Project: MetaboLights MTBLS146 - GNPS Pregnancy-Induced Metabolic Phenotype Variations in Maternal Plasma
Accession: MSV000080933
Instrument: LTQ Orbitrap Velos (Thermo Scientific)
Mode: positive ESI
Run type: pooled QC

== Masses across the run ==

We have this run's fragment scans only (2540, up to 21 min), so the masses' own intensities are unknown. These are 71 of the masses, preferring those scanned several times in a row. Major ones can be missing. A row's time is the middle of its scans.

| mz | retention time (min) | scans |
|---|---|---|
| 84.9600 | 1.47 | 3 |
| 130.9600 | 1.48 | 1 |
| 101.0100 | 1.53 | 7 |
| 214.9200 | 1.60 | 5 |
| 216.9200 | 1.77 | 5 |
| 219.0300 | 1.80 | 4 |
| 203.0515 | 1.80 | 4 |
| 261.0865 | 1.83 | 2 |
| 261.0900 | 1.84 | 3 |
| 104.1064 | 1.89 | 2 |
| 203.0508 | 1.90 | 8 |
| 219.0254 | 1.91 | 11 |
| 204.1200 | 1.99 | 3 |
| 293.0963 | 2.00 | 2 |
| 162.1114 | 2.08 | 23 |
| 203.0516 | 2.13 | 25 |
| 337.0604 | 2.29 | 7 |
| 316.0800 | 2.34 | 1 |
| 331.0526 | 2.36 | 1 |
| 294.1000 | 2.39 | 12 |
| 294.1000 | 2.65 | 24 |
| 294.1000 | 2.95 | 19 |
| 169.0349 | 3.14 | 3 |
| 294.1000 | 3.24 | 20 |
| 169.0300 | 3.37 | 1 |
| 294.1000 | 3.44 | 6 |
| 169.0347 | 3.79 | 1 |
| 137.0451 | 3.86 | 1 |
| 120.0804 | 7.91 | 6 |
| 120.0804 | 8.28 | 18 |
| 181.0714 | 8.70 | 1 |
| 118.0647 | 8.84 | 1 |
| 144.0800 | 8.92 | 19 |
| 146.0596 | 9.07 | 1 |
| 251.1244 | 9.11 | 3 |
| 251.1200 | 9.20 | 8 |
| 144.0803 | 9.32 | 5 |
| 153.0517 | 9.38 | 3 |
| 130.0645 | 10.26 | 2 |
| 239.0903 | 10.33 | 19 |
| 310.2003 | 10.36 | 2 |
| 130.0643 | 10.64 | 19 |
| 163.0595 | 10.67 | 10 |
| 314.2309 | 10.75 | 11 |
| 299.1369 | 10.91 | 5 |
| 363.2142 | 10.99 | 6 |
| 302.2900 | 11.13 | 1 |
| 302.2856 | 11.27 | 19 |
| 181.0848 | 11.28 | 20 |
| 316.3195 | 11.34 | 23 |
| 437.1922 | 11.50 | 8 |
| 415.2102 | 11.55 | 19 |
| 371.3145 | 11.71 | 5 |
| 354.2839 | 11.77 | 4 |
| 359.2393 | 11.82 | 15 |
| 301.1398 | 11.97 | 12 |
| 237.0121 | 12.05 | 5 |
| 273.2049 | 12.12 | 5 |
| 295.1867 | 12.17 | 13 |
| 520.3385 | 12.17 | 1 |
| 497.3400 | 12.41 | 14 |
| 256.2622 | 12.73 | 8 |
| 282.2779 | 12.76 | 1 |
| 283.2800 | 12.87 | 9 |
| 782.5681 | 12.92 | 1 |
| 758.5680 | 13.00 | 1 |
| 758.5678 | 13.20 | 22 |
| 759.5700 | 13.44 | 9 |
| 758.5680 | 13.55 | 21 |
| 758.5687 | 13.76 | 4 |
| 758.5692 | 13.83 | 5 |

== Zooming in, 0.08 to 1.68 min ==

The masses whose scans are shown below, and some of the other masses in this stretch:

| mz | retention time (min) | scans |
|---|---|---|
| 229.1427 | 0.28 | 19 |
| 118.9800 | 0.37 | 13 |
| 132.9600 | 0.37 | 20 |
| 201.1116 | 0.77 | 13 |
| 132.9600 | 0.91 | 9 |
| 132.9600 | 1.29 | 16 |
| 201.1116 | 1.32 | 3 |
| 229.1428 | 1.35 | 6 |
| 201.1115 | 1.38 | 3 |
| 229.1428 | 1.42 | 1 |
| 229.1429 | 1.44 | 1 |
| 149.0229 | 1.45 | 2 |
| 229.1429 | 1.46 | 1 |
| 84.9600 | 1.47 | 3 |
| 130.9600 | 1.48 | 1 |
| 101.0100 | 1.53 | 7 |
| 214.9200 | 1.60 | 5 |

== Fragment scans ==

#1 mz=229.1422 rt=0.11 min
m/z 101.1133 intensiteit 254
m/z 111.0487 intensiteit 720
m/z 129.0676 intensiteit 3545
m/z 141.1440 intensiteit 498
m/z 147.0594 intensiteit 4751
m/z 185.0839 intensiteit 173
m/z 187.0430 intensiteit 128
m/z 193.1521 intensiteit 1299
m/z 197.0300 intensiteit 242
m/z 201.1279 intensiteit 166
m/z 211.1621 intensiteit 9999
Composition C12H21O4+; not identified further. This scan alone may not settle the call. Much of the strong signal is not assigned to this ion.

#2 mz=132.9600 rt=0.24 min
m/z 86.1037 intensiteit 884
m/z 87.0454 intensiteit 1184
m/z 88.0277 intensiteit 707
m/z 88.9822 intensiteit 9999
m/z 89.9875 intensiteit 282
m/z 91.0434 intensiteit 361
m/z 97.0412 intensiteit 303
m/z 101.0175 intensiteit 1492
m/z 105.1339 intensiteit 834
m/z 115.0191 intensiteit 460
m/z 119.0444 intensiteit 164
Likely inorganic or metal-containing ion. This scan alone may not settle the call.

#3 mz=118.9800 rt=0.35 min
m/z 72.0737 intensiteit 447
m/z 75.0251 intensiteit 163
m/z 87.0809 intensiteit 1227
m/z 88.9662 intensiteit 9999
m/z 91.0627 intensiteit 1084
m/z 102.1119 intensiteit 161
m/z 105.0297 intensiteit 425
Likely inorganic or metal-containing ion. This scan alone may not settle the call.

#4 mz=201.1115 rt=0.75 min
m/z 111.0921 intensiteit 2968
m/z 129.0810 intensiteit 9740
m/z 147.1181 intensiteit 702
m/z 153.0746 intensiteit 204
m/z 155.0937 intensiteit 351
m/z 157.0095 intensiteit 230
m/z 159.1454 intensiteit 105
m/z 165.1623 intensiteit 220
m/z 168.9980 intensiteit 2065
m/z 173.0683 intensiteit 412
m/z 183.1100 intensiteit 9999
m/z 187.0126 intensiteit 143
Ion formula probably C10H17O4+. This scan alone may not settle the call. Much of the strong signal is not assigned to this ion.

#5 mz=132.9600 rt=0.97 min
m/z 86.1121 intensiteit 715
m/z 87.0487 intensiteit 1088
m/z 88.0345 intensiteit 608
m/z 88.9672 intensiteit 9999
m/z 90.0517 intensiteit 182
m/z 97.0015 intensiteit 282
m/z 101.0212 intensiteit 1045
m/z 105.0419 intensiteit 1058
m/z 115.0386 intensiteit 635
Likely inorganic or metal-containing ion.

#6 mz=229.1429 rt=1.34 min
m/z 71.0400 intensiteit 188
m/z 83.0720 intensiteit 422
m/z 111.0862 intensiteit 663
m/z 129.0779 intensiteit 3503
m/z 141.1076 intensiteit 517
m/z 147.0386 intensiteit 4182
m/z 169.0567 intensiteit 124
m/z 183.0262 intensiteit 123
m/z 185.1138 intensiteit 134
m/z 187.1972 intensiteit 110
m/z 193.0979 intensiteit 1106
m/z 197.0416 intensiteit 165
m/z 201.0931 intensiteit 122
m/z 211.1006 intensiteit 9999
Ion formula probably C12H21O4+. This scan alone may not settle the call. Much of the strong signal is not assigned to this ion.

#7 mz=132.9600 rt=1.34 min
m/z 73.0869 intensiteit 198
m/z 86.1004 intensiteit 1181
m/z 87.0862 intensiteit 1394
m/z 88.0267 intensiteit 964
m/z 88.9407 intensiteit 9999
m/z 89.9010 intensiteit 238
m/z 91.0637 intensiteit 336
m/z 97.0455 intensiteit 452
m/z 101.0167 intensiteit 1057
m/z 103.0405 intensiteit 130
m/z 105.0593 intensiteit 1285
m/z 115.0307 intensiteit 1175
Likely inorganic or metal-containing ion. This scan alone may not settle the call.

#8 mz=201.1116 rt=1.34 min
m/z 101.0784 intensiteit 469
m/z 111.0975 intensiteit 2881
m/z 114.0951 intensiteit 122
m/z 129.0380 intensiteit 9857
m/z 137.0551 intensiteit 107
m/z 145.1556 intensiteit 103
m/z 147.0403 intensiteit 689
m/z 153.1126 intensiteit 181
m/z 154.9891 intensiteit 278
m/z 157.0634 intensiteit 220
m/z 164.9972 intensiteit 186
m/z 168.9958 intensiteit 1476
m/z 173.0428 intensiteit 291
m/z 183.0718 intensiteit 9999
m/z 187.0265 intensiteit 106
Ion formula probably C10H17O4+. This scan alone may not settle the call. Much of the strong signal is not assigned to this ion.

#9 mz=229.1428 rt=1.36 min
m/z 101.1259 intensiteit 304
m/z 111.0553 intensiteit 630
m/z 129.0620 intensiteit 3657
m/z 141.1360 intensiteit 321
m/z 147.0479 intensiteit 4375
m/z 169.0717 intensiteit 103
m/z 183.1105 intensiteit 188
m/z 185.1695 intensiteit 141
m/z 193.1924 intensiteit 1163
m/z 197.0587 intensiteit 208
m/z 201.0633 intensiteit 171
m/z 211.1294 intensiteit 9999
Ion formula probably C12H21O4+. This scan alone may not settle the call.

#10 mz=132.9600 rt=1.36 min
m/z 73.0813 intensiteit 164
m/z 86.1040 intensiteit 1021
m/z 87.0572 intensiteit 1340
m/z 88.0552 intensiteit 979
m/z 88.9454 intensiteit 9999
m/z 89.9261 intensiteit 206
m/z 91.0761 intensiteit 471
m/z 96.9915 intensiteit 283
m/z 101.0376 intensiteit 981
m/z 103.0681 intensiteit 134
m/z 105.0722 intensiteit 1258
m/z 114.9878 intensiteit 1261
Likely inorganic or metal-containing ion. This scan alone may not settle the call.

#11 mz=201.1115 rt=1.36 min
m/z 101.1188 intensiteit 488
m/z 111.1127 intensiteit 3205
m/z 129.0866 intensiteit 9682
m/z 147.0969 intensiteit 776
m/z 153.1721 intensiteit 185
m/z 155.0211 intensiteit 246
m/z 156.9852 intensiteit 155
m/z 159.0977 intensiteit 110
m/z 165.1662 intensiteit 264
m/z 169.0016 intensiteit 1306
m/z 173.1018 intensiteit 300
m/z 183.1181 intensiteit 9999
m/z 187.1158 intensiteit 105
Ion formula probably C10H17O4+. This scan alone may not settle the call. Much of the strong signal is not assigned to this ion.

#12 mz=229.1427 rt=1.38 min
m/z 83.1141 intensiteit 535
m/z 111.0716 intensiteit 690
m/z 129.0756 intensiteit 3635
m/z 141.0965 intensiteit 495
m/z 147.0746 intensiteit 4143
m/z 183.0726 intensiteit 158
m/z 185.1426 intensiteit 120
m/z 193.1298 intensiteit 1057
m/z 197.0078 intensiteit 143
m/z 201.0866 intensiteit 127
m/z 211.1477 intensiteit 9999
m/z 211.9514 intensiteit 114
Ion formula probably C12H21O4+. This scan alone may not settle the call. Much of the strong signal is not assigned to this ion.

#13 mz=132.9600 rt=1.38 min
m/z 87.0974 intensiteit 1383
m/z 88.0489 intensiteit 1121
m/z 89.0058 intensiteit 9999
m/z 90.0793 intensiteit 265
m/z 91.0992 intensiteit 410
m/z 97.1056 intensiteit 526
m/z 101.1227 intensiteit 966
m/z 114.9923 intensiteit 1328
Likely inorganic or metal-containing ion. This scan alone may not settle the call.

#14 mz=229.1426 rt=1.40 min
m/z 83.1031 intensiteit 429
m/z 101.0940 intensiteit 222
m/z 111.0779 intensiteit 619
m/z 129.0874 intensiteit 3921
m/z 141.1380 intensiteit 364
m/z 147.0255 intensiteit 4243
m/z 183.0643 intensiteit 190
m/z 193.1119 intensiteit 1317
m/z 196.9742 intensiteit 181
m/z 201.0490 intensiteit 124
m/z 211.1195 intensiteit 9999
Ion formula probably C12H21O4+. This scan alone may not settle the call. Much of the strong signal is not assigned to this ion.

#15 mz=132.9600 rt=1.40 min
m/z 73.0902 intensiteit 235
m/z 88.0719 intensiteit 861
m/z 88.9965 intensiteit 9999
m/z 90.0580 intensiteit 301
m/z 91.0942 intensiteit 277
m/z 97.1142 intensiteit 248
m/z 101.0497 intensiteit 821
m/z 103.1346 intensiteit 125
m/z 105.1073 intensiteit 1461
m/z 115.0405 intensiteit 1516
Likely inorganic or metal-containing ion. This scan alone may not settle the call.

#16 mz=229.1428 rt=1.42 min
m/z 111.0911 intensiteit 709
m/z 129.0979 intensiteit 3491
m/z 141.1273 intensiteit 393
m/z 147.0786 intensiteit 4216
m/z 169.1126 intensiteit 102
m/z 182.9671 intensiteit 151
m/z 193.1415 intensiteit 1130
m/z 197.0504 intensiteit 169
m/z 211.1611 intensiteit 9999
Ion formula probably C12H21O4+. This scan alone may not settle the call. Much of the strong signal is not assigned to this ion.

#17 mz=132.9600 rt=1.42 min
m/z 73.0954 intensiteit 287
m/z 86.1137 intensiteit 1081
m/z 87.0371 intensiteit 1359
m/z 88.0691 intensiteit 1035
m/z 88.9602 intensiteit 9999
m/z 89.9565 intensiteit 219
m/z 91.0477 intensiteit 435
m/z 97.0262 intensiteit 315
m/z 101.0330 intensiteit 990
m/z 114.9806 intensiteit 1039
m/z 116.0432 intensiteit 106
Likely inorganic or metal-containing ion. This scan alone may not settle the call.

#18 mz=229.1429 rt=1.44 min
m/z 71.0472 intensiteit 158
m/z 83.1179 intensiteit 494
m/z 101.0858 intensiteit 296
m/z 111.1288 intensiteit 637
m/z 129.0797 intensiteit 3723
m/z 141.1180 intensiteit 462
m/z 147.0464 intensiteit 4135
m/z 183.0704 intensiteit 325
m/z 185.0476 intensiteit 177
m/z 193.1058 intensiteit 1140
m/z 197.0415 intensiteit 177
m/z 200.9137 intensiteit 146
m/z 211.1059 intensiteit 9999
Composition C12H21O4+; not identified further. This scan alone may not settle the call. Much of the strong signal is not assigned to this ion.

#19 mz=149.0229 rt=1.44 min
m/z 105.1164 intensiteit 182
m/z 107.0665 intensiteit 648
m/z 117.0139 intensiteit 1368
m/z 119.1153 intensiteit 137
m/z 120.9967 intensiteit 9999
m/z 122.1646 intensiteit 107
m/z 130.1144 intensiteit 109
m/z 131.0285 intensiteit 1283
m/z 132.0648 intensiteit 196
Ion formula probably C8H5O3+. This scan alone may not settle the call. Much of the strong signal is not assigned to this ion.

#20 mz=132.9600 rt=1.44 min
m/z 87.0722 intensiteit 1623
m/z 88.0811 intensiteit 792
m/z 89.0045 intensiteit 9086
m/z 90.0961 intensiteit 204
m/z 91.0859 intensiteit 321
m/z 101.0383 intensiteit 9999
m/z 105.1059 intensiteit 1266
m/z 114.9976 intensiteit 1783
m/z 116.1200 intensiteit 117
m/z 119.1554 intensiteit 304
Likely inorganic or metal-containing ion. This scan alone may not settle the call.

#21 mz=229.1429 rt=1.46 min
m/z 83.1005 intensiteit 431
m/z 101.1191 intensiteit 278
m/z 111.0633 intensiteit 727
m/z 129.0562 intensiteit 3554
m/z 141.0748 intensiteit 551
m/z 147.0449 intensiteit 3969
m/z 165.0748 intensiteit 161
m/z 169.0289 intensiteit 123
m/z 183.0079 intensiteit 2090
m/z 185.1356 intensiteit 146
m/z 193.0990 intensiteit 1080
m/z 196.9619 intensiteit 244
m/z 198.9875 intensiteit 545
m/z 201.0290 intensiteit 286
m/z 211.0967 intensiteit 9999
Ion formula probably C12H21O4+. This scan alone may not settle the call. Much of the strong signal is not assigned to this ion.

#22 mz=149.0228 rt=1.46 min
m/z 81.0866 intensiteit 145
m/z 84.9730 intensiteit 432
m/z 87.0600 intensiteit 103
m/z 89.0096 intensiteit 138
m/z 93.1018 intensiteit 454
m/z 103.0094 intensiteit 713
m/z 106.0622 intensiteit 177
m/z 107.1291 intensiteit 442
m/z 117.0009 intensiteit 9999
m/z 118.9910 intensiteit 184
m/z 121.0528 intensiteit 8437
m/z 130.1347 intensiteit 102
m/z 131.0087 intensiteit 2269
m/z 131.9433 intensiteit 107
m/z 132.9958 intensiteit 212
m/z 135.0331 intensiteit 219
Ion formula probably C8H5O3+. This scan alone may not settle the call. Much of the strong signal is not assigned to this ion.

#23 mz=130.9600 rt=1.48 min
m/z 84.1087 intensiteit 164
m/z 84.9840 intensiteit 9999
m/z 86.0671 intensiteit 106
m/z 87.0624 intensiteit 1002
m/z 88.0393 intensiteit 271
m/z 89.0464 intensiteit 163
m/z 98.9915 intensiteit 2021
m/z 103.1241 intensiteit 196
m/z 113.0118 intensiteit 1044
Likely inorganic or metal-containing ion. This scan alone may not settle the call.

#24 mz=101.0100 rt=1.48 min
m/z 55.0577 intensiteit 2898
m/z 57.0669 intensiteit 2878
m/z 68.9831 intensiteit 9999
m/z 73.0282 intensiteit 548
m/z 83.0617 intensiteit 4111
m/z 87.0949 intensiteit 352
Likely inorganic or metal-containing ion. This scan alone may not settle the call.

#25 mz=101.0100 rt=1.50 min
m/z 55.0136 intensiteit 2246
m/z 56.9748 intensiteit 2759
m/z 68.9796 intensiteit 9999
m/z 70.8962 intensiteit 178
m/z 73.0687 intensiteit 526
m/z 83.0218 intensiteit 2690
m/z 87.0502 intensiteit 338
Likely inorganic or metal-containing ion. This scan alone may not settle the call.

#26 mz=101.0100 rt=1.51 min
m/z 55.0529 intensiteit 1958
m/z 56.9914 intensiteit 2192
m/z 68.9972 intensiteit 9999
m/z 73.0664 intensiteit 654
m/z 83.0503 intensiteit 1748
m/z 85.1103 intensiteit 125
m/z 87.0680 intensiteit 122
Likely inorganic or metal-containing ion. This scan alone may not settle the call.

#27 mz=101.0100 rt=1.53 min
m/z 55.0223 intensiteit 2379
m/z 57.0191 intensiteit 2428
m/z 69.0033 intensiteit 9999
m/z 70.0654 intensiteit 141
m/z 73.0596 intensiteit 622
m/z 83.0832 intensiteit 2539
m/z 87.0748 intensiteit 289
Likely inorganic or metal-containing ion. This scan alone may not settle the call.

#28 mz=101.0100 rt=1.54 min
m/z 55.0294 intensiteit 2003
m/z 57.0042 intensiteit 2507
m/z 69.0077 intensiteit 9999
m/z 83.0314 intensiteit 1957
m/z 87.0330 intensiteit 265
Likely inorganic or metal-containing ion. This scan alone may not settle the call.

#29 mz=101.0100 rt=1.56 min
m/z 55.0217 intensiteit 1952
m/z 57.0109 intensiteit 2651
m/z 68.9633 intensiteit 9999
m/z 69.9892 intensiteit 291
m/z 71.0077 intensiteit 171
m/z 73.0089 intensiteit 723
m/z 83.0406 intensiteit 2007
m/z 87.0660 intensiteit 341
Likely inorganic or metal-containing ion. This scan alone may not settle the call.

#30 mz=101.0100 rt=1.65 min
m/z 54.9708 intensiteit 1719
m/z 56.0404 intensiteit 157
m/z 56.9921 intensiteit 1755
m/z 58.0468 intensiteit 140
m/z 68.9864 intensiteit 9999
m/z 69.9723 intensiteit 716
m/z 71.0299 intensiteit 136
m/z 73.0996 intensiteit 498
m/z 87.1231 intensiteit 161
Likely inorganic or metal-containing ion. This scan alone may not settle the call.

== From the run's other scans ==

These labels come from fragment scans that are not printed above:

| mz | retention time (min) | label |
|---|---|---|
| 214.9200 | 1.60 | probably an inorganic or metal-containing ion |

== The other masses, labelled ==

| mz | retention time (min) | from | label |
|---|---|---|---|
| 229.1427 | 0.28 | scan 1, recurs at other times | probably C12H21O4+ (the spectrum may be mixed) (perhaps background, or a peak's tail) |
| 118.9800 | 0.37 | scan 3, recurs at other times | probably an inorganic or metal-containing ion (perhaps background, or a peak's tail) |
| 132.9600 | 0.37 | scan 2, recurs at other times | probably an inorganic or metal-containing ion (perhaps background, or a peak's tail) |
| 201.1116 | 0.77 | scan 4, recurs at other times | tentatively C10H17O4+ (the spectrum may be mixed) (perhaps background, or a peak's tail) |
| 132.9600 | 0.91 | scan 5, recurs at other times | probably an inorganic or metal-containing ion (perhaps background, or a peak's tail) |
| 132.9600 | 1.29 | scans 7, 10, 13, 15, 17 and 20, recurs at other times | probably an inorganic or metal-containing ion (perhaps background, or a peak's tail) |
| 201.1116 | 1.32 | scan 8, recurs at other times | tentatively C10H17O4+ (the spectrum may be mixed) (perhaps background, or a peak's tail) |
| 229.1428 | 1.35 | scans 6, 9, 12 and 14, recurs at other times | tentatively C12H21O4+ (the spectrum may be mixed) (perhaps background, or a peak's tail) |
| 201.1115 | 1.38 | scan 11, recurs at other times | tentatively C10H17O4+ (the spectrum may be mixed) (perhaps background, or a peak's tail) |
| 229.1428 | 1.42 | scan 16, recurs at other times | tentatively C12H21O4+ (the spectrum may be mixed) (perhaps background, or a peak's tail) |
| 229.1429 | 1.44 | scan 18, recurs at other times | probably C12H21O4+ (the spectrum may be mixed) (perhaps background, or a peak's tail) |
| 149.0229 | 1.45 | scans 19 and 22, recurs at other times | tentatively C8H5O3+ (the spectrum may be mixed) (perhaps background, or a peak's tail) |
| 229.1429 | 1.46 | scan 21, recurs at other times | tentatively C12H21O4+ (the spectrum may be mixed) (perhaps background, or a peak's tail) |
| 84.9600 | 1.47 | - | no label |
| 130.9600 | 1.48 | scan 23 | probably an inorganic or metal-containing ion |
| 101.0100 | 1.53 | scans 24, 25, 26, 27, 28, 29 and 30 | probably an inorganic or metal-containing ion |